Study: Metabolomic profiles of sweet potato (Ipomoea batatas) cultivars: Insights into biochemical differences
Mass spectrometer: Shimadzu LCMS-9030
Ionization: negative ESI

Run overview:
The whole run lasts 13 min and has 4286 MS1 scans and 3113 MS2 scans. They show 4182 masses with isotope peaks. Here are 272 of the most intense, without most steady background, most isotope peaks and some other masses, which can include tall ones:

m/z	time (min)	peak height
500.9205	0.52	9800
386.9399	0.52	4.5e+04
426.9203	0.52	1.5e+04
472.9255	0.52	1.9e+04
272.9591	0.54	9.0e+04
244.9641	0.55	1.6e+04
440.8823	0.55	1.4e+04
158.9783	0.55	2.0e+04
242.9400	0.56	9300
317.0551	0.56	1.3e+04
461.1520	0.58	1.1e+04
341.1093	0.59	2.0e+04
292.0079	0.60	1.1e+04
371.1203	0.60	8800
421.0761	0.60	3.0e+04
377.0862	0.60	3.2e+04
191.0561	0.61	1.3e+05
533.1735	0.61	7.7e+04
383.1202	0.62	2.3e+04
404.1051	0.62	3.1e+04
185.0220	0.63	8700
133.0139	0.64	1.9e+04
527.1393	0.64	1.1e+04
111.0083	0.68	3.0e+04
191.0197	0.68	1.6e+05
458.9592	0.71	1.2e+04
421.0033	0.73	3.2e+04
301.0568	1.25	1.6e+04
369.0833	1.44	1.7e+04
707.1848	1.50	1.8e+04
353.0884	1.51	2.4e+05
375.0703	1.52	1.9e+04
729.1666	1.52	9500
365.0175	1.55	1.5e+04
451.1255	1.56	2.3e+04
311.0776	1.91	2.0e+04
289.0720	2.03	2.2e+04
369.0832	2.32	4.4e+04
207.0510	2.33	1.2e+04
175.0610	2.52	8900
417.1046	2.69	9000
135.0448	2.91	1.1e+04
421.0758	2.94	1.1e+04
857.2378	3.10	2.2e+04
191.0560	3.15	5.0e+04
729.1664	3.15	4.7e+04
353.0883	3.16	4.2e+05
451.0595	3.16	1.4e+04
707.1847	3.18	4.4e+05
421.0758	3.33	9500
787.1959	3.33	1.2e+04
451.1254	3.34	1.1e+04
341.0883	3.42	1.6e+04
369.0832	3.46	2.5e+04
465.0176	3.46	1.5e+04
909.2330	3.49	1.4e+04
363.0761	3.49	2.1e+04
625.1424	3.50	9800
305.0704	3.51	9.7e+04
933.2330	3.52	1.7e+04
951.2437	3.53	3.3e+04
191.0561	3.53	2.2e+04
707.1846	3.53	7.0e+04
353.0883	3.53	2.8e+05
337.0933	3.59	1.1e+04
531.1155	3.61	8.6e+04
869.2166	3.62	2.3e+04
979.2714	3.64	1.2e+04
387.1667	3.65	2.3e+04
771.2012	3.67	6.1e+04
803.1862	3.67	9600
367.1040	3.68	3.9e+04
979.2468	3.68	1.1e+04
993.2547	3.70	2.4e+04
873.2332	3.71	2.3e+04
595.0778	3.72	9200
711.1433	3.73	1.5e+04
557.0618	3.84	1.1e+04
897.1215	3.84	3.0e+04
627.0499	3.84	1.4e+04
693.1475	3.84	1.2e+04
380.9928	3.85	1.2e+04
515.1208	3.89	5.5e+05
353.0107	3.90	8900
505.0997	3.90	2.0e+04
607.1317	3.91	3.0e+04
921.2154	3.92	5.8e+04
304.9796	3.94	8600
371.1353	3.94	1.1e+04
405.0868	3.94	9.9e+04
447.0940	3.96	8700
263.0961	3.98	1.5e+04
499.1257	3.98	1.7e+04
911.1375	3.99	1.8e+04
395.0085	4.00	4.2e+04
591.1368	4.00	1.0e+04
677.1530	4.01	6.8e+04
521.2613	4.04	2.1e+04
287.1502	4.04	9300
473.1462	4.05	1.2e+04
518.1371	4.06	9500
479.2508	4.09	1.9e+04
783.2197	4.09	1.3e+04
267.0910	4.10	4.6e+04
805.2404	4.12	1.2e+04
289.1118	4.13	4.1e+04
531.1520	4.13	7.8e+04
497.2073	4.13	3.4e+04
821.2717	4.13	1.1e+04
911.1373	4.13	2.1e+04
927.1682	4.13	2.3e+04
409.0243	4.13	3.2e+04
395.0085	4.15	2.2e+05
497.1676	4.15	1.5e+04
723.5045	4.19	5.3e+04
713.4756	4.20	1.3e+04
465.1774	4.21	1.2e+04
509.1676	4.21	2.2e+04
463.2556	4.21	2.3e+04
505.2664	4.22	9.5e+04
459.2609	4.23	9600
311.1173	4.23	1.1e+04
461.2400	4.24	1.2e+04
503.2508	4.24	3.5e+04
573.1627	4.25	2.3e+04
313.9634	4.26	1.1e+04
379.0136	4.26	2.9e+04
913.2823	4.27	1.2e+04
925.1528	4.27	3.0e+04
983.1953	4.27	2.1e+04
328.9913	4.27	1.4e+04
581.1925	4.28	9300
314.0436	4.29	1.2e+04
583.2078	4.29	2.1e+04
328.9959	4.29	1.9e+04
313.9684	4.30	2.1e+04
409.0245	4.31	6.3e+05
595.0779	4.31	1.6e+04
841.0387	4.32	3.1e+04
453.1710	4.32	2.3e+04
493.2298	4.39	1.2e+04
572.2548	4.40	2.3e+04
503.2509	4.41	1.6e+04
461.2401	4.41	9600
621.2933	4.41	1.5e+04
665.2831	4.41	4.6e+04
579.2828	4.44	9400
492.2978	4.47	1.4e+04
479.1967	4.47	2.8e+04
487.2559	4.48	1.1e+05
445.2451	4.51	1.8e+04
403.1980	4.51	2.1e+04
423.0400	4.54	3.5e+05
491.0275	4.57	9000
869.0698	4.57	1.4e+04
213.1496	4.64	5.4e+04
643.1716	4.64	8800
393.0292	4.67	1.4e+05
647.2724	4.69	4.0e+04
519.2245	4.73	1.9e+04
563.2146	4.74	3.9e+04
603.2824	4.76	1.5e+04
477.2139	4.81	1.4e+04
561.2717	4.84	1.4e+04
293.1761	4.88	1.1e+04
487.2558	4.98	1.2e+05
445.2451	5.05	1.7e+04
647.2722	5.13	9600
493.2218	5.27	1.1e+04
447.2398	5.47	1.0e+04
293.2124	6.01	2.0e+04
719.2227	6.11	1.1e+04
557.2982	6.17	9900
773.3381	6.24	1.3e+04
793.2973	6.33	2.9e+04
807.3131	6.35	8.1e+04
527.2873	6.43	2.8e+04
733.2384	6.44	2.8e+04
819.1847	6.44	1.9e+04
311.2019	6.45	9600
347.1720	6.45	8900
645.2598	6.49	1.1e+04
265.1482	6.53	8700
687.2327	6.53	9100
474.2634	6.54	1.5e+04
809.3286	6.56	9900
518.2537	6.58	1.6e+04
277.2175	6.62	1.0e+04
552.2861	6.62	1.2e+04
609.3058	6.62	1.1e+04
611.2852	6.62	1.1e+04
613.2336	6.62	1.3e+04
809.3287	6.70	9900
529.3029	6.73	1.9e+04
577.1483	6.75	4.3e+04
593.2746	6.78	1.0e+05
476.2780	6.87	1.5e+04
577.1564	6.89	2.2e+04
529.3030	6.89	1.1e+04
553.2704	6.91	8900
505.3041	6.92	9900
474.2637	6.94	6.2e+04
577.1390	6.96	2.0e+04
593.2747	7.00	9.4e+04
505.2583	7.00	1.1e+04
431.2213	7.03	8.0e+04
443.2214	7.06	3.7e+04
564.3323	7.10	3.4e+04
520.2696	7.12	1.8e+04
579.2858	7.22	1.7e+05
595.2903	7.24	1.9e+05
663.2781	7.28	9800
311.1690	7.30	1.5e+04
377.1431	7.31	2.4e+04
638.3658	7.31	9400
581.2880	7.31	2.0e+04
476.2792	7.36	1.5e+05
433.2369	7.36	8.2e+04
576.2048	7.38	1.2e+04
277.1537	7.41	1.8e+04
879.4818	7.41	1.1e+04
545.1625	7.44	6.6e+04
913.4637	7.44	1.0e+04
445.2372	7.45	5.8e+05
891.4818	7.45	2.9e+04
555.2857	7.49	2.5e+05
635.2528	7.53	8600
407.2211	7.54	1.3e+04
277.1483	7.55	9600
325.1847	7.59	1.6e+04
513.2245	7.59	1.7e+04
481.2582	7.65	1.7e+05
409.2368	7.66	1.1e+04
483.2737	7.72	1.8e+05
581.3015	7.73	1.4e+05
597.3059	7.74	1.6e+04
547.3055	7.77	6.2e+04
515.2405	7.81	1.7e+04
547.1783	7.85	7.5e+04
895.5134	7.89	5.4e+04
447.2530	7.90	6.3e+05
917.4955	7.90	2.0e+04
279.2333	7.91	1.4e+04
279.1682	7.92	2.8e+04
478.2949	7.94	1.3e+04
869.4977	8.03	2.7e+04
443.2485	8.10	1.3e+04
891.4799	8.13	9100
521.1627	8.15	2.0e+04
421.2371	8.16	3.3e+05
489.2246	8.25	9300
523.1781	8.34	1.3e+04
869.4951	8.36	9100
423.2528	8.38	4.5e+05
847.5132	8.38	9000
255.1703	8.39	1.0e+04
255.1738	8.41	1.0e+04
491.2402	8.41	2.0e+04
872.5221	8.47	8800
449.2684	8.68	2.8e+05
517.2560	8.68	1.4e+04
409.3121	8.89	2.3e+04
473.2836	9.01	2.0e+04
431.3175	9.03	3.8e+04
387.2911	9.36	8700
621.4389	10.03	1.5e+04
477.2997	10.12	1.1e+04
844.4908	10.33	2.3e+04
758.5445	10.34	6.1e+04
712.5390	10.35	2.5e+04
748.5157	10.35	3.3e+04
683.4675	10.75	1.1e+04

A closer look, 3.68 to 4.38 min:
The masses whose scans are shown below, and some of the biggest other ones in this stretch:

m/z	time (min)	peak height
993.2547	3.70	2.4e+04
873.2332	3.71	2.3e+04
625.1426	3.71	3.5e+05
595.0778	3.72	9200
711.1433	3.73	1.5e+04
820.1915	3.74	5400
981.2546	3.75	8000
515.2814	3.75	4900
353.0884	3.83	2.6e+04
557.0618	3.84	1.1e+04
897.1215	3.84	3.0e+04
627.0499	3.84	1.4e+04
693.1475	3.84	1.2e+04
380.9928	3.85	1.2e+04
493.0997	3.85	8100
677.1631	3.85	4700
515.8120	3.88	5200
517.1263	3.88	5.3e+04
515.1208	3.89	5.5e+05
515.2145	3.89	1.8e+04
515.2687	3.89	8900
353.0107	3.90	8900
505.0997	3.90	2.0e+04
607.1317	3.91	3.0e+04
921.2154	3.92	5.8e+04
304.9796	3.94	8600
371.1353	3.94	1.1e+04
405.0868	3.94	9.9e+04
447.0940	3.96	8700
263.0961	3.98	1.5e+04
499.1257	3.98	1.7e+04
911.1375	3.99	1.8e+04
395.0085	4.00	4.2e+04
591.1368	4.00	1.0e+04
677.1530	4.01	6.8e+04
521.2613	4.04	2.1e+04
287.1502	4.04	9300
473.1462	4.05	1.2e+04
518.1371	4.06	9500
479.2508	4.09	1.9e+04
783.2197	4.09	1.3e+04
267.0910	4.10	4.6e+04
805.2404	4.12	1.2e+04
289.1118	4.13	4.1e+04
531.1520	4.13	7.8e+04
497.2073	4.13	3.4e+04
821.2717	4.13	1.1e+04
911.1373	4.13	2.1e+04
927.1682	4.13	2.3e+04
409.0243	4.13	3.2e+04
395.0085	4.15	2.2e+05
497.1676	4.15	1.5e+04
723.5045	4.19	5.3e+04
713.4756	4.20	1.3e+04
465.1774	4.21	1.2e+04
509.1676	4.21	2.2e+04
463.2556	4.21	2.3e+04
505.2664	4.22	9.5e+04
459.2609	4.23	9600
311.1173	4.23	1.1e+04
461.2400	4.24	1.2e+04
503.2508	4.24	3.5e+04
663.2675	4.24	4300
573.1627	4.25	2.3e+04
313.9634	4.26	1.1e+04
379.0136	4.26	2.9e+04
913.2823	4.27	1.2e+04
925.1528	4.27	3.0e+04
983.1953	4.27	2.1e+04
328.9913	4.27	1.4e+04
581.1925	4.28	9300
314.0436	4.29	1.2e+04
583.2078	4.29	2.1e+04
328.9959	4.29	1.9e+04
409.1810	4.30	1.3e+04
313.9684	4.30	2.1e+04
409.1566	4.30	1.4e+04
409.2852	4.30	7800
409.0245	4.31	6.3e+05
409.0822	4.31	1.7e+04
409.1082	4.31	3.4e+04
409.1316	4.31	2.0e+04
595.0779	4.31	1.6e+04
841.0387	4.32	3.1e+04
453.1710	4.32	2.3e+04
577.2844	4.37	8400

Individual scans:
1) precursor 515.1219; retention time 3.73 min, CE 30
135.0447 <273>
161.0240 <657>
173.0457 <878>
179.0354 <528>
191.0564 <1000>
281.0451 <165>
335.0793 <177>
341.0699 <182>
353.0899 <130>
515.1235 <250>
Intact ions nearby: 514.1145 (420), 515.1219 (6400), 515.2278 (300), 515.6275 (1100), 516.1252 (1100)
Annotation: Composition C25H23O12-; not identified further. Confidence 1.00. Class: Organooxygen compounds. Possibly formed in the source.

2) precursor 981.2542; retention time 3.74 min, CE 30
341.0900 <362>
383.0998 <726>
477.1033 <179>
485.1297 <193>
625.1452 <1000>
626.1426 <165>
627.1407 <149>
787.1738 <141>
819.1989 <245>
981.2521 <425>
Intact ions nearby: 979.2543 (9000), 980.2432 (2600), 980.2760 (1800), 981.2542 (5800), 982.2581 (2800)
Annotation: Neutral losses: C6H10O5 to 819.1989. Ion formula probably C43H49O26-. Confidence 0.59.

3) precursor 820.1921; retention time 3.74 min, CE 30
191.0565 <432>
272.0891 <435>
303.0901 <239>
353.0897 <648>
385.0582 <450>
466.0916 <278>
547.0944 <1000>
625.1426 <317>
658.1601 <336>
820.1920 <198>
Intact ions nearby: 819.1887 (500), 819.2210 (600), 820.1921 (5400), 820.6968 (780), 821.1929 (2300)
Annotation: Ion formula probably C35H38N3O18S-. Confidence 0.61.

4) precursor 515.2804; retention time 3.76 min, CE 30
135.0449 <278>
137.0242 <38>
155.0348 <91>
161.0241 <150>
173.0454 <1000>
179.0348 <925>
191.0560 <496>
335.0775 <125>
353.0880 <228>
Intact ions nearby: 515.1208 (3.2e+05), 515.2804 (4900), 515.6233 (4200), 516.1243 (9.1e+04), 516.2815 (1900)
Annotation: Formula candidates: C25H43N2O7S-, score 0.10. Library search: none. The spectrum may be mixed.

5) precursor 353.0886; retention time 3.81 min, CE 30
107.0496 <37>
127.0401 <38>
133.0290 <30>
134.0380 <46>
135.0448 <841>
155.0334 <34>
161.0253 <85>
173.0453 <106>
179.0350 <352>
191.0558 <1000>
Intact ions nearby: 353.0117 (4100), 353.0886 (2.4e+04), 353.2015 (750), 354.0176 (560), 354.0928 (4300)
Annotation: Level 2: Chlorogenic Acid | C16H18O9 | [M-H]- | O=C(C=Cc1ccc(O)c(O)c1)OC1CC(O)(C(=O)O)CC(O)C1O The spectrum does not separate it from Cryptochlorogenic acid (O=C(C=Cc1ccc(O)c(O)c1)OC1C(O)CC(O)(C(=O)O)CC1O). Belongs to Organic oxygen compounds > Organooxygen compounds.

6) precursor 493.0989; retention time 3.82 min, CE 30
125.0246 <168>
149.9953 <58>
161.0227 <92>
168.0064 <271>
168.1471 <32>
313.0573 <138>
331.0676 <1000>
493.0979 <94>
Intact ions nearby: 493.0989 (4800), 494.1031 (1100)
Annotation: C22H21O13-; most likely C22H22O13 as [M-H]-. No structure assigned. Confidence 1.00.
Structure candidates for C22H22O13 [M-H]-, most likely first: O=C(C=Cc1ccc(O)c(O)c1)OC1OC(CO)C(O)C(OC(=O)c2cc(O)c(O)c(O)c2)C1O 0.12 | O=C(C=Cc1ccc(O)c(O)c1)OC1C(O)C(O)OC(CO)C1OC(=O)c1cc(O)c(O)c(O)c1 0.07 | 1-O-caffeoyl-(6-O-galloyl)-beta-d-glucopyranose, O=C(C=Cc1ccc(O)c(O)c1)OC1OC(COC(=O)c2cc(O)c(O)c(O)c2)C(O)C(O)C1O 0.04 | not listed 0.77

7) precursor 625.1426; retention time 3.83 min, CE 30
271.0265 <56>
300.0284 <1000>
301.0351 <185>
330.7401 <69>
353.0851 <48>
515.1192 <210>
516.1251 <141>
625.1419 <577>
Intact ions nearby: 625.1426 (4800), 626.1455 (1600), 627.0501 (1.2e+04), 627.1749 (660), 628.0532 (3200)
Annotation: Composition C27H29O17-; not identified further. Confidence 1.00. Class: Flavonoids.

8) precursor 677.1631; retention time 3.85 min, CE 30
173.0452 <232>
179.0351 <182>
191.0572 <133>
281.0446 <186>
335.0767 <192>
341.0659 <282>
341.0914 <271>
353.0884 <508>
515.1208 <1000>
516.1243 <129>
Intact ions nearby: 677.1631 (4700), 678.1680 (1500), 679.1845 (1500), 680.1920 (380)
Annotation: Ion formula probably C27H33O20-. This scan alone may not settle the call. Confidence 0.71.

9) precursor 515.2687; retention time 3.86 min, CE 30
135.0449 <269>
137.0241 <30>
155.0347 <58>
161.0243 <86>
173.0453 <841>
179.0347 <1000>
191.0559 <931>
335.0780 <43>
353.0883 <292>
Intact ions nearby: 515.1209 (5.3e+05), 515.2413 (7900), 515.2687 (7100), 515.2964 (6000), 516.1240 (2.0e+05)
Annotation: Formula candidates: C26H43O8S-, score 0.26; C29H39O8-, score 0.19. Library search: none. The spectrum may be mixed.

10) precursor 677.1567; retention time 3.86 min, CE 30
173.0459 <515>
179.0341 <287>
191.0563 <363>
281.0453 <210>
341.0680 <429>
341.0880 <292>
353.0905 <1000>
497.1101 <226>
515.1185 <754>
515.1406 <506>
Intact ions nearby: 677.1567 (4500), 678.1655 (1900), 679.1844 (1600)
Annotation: Composition C34H29O15-; not identified further. Confidence 0.95. Class: Organooxygen compounds. This scan alone may not settle the call.

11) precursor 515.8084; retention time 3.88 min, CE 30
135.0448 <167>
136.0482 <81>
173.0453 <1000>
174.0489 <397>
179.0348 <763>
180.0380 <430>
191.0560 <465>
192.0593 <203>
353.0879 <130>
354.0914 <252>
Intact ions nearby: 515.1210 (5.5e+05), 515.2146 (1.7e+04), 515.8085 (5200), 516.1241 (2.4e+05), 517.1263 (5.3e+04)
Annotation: Reads as multiply charged ion. Another ion of the same compound would help confirm this. Confidence 0.90. The spectrum may be mixed.

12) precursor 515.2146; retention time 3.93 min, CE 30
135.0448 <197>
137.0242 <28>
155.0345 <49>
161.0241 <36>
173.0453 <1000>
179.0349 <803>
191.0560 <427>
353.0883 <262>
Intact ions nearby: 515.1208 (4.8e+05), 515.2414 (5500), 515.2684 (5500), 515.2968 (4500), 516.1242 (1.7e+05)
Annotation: Formula candidates: C24H35O12-, score 0.90. If right, neutral C24H36O12, [M-H]-. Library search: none. The spectrum may be mixed.

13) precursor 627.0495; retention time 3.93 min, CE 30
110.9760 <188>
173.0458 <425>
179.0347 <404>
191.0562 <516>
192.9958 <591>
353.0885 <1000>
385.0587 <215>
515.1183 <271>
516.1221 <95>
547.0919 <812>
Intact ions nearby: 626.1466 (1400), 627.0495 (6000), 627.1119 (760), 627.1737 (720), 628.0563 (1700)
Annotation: Neutral losses: SO3 to 547.0919. C25H23O15S2-; most likely C25H24O15S2 as [M-H]-. No structure assigned. Confidence 0.81. Class: Organooxygen compounds.

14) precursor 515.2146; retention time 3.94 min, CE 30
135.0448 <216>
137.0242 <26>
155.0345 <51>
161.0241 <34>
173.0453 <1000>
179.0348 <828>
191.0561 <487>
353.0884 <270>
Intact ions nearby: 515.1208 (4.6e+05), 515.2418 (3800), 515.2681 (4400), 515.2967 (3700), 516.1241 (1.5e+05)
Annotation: Formula candidates: C24H35O12-, score 0.90. If right, neutral C24H36O12, [M-H]-. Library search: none. The spectrum may be mixed.

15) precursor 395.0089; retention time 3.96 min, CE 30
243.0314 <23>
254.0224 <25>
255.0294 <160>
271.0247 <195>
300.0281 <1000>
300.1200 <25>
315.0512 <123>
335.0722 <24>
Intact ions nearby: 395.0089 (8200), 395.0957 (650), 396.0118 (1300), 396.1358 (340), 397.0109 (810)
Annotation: Composition C16H11O10S-; not identified further. Confidence 1.00. Class: Flavonoids.

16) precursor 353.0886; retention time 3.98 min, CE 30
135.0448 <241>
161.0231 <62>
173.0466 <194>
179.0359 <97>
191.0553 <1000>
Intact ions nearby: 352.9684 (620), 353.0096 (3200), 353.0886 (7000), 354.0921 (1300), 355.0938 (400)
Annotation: C16H18O9, seen as [M-H]-. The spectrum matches Chlorogenic Acid, C1C(OC(=O)C=Cc2ccc(O)c(O)c2)C(O)C(O)CC1(O)C(=O)O (MSI level 2). The isomer Cryptochlorogenic acid (O=C(C=Cc1ccc(O)c(O)c1)OC1C(O)CC(O)(C(=O)O)CC1O) fits about as well. Belongs to Organic oxygen compounds / Organooxygen compounds.

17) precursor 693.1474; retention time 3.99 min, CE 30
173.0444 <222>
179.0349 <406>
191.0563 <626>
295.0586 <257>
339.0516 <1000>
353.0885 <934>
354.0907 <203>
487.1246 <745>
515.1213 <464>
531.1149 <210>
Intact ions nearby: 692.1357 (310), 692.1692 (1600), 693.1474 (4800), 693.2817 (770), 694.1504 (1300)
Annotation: C34H29O16-; most likely C34H30O16 as [M-H]-. No structure assigned. Confidence 0.97.

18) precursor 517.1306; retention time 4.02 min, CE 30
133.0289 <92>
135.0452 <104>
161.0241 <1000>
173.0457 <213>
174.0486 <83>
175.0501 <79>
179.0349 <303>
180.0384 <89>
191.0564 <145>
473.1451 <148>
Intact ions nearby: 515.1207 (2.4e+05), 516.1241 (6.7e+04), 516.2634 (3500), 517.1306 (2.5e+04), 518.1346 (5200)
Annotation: Tentatively Isochlorogenic acid A, O=C(C=Cc1ccc(O)c(O)c1)OC1CC(O)(C(=O)O)CC(OC(=O)C=Cc2ccc(O)c(O)c2)C1O or a related isomer (C25H24O12, [M-H]-). What was isolated is the M+2 isotope of that ion. Confidence 0.56.

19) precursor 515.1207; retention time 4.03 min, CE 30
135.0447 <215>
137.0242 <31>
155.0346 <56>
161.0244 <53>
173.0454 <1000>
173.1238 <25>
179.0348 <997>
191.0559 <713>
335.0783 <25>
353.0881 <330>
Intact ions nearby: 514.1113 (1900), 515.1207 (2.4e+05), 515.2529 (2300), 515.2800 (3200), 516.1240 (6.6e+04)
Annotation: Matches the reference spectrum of 3,4-di-O-caffeoylquinic acid. Formula C25H24O12, ion [M-H]-, structure O=C(C=Cc1ccc(O)c(O)c1)OC1CC(O)(C(=O)O)CC(O)C1OC(=O)C=Cc1ccc(O)c(O)c1. Class: Organic oxygen compounds > Organooxygen compounds.

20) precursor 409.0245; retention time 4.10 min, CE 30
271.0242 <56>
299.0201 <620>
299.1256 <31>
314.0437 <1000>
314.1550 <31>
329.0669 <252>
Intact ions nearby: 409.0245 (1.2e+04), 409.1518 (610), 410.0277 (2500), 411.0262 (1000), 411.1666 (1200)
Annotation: C17H13O10S-; most likely C17H14O10S as [M-H]-. No structure assigned. Confidence 0.99. Class: Flavonoids.

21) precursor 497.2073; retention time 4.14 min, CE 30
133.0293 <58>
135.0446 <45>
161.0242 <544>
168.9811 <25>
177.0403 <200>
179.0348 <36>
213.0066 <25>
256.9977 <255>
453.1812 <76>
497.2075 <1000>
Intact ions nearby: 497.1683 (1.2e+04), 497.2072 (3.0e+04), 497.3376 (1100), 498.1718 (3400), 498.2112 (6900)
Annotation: Formula candidates: C21H37O11S-, score 0.23. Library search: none.

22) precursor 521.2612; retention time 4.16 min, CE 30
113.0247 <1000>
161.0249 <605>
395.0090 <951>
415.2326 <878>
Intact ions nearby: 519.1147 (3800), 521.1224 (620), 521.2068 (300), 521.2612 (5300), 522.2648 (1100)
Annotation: Ion formula probably C24H41O12-. This scan alone may not settle the call. Confidence 0.84.

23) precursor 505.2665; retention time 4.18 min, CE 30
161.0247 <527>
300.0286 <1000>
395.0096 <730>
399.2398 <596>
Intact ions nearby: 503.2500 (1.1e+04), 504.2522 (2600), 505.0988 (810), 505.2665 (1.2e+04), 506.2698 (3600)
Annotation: Ion formula probably C24H41O11-. This scan alone may not settle the call. Some main peaks are unassigned, so the spectrum may be mixed.

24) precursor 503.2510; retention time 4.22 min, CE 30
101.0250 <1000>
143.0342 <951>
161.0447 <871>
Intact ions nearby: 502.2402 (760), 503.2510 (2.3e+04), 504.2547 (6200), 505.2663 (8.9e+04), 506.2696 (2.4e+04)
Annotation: Ion formula probably C24H39O11-. Confidence 0.81.
Structure candidates for C24H40O11 [M-H]-, most likely first: CC1=C(CCC(C)OC2OC(COC3OC(CO)C(O)C3O)C(O)C(O)C2O)C(C)(C)CCC1=O 0.12 | not listed 0.88

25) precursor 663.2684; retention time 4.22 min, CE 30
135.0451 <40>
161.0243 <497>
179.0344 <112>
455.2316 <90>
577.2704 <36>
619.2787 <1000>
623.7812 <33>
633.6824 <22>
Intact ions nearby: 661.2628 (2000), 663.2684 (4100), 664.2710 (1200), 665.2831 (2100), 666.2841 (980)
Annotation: Neutral losses: CO2 to 619.2787. Ion formula probably C33H43O14-. This scan alone may not settle the call. Confidence 0.78.

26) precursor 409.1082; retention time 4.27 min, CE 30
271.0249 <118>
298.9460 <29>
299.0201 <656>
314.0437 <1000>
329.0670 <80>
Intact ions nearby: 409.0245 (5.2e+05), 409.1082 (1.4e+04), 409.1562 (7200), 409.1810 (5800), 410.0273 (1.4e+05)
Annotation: Formula candidates: C11H26N2O10PS-, score 0.22. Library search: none. The spectrum may be mixed.

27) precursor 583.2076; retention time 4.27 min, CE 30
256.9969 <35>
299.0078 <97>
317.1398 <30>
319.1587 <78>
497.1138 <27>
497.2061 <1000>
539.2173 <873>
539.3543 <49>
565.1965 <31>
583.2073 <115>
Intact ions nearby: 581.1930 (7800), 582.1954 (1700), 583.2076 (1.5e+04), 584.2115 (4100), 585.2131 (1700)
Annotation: Neutral losses: CO2 to 539.2173, C3H2O3 to 497.2061. Formula: undetermined. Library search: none.

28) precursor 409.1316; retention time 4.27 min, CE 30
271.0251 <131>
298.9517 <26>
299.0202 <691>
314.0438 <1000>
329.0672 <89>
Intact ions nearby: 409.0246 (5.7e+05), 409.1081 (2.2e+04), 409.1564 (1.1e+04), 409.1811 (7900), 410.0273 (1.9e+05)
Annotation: Formula candidates: C23H21O7-, score 0.46; C24H17N4O3-, score 0.35; C24H25O2S2-, score 0.12. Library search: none. The spectrum may be mixed.

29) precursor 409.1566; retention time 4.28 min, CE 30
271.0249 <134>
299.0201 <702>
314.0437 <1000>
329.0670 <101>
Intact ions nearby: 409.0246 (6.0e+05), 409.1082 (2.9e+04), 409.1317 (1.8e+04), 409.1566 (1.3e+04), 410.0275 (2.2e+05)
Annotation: Reads as multiply charged ion. Another ion of the same compound would help confirm this. Confidence 0.90. The spectrum may be mixed.

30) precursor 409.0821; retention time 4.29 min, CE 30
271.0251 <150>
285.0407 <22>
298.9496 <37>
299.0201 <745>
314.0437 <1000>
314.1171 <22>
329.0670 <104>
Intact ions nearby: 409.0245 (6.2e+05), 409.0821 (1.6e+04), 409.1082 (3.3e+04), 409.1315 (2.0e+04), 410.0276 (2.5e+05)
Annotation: Formula candidates: C17H18N2O8P-, score 0.42; C18H18ClN2O7-, score 0.10. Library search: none. The spectrum may be mixed.

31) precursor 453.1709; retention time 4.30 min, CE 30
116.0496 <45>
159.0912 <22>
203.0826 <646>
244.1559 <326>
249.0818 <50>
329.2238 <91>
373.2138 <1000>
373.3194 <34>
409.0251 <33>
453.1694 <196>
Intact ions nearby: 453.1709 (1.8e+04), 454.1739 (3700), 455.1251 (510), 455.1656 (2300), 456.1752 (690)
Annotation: Neutral losses: SO3 to 373.2138. C21H29N2O7S-; most likely C21H30N2O7S as [M-H]-. No structure assigned. Confidence 0.84.
Structure candidates for C21H30N2O7S [M-H]-, most likely first: O=C(CCCCCCCCCOS(=O)(=O)O)NC(Cc1c[nH]c2ccccc12)C(=O)O (in silico) 0.13 | CC(CCCCCCCC(=O)NC(Cc1c[nH]c2ccccc12)C(=O)O)OS(=O)(=O)O (in silico) 0.05 | not listed 0.82

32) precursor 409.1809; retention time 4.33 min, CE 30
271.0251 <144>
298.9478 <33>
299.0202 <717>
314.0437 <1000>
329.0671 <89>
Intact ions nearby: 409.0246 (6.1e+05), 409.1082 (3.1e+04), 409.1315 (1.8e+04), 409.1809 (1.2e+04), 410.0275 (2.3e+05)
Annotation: Reads as multiply charged ion. Another ion of the same compound would help confirm this. Confidence 0.90. The spectrum may be mixed.

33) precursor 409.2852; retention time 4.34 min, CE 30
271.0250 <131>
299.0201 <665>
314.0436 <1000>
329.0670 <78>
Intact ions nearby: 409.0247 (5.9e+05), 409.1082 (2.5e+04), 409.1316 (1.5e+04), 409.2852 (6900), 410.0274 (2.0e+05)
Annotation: Reads as multiply charged ion. Another ion of the same compound would help confirm this. Confidence 0.90. The spectrum may be mixed.

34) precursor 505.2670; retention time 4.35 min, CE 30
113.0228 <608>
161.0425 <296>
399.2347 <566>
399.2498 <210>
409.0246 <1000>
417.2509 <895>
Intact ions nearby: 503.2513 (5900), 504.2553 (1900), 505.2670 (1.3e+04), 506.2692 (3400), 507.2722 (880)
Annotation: Ion formula probably C24H41O11-. This scan alone may not settle the call. Some main peaks are unassigned, so the spectrum may be mixed.

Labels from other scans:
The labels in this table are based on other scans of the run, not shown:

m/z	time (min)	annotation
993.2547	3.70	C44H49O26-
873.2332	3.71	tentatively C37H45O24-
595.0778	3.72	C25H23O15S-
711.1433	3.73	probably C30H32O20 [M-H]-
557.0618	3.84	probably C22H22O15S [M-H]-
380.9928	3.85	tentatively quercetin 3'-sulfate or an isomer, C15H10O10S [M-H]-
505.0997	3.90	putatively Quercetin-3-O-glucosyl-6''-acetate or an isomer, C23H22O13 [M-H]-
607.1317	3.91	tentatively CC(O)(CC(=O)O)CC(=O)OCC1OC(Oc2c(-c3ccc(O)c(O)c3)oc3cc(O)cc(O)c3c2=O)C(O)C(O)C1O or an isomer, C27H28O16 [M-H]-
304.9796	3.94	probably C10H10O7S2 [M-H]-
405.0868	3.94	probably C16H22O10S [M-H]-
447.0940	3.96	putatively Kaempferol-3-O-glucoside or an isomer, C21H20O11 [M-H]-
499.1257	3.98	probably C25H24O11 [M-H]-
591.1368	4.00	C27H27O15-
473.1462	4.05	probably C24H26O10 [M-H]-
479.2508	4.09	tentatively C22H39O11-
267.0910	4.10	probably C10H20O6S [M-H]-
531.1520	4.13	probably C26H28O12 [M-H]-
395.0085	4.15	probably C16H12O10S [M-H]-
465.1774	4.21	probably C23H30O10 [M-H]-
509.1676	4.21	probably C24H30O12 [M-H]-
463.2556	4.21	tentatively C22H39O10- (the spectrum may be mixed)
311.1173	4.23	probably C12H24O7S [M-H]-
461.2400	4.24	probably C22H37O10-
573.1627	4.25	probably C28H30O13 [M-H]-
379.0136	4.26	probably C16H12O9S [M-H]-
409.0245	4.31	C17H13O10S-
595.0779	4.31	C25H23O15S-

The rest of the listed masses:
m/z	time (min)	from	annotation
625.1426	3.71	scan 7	C27H29O17-
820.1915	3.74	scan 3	tentatively C35H38N3O18S-
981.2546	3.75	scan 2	tentatively C43H49O26-
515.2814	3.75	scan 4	not assigned
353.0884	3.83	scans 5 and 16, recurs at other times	putatively Chlorogenic Acid or an isomer, C16H18O9 [M-H]- (perhaps background, or a peak's tail)
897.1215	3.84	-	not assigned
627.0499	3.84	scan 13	probably C25H24O15S2 [M-H]-
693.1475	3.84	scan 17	probably C34H30O16 [M-H]-
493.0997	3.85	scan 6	probably C22H22O13 [M-H]-
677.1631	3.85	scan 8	tentatively C27H33O20-
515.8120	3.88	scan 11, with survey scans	probably an isotope peak of 515.4861
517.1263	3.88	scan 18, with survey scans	probably an isotope peak of 515.1208
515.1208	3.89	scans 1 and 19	putatively 3,4-di-O-caffeoylquinic acid, C25H24O12 [M-H]-
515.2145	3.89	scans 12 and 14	not assigned
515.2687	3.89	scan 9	not assigned
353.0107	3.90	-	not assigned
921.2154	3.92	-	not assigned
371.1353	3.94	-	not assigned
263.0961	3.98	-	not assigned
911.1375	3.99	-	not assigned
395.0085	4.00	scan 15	C16H11O10S-
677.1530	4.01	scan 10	probably C34H29O15-
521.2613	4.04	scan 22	tentatively C24H41O12-
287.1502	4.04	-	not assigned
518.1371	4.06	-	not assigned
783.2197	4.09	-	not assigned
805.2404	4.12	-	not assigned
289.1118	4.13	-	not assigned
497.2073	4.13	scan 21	not assigned
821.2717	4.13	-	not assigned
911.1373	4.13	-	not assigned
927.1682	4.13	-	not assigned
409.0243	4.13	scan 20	probably C17H14O10S [M-H]-
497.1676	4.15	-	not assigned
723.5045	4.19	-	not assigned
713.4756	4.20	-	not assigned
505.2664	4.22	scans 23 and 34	tentatively C24H41O11- (the spectrum may be mixed)
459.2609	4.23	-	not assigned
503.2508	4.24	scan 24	tentatively C24H39O11-
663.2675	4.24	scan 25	tentatively C33H43O14-
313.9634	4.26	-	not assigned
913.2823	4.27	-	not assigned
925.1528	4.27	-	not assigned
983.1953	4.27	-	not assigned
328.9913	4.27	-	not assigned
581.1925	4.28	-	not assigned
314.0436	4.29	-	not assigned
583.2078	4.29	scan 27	not assigned
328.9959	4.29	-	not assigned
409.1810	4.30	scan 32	probably a multiply charged ion
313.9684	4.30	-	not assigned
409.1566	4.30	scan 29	probably a multiply charged ion
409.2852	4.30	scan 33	probably a multiply charged ion
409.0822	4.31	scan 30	not assigned
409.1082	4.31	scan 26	not assigned
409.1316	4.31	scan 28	not assigned
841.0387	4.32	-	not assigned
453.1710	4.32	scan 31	probably C21H30N2O7S [M-H]-
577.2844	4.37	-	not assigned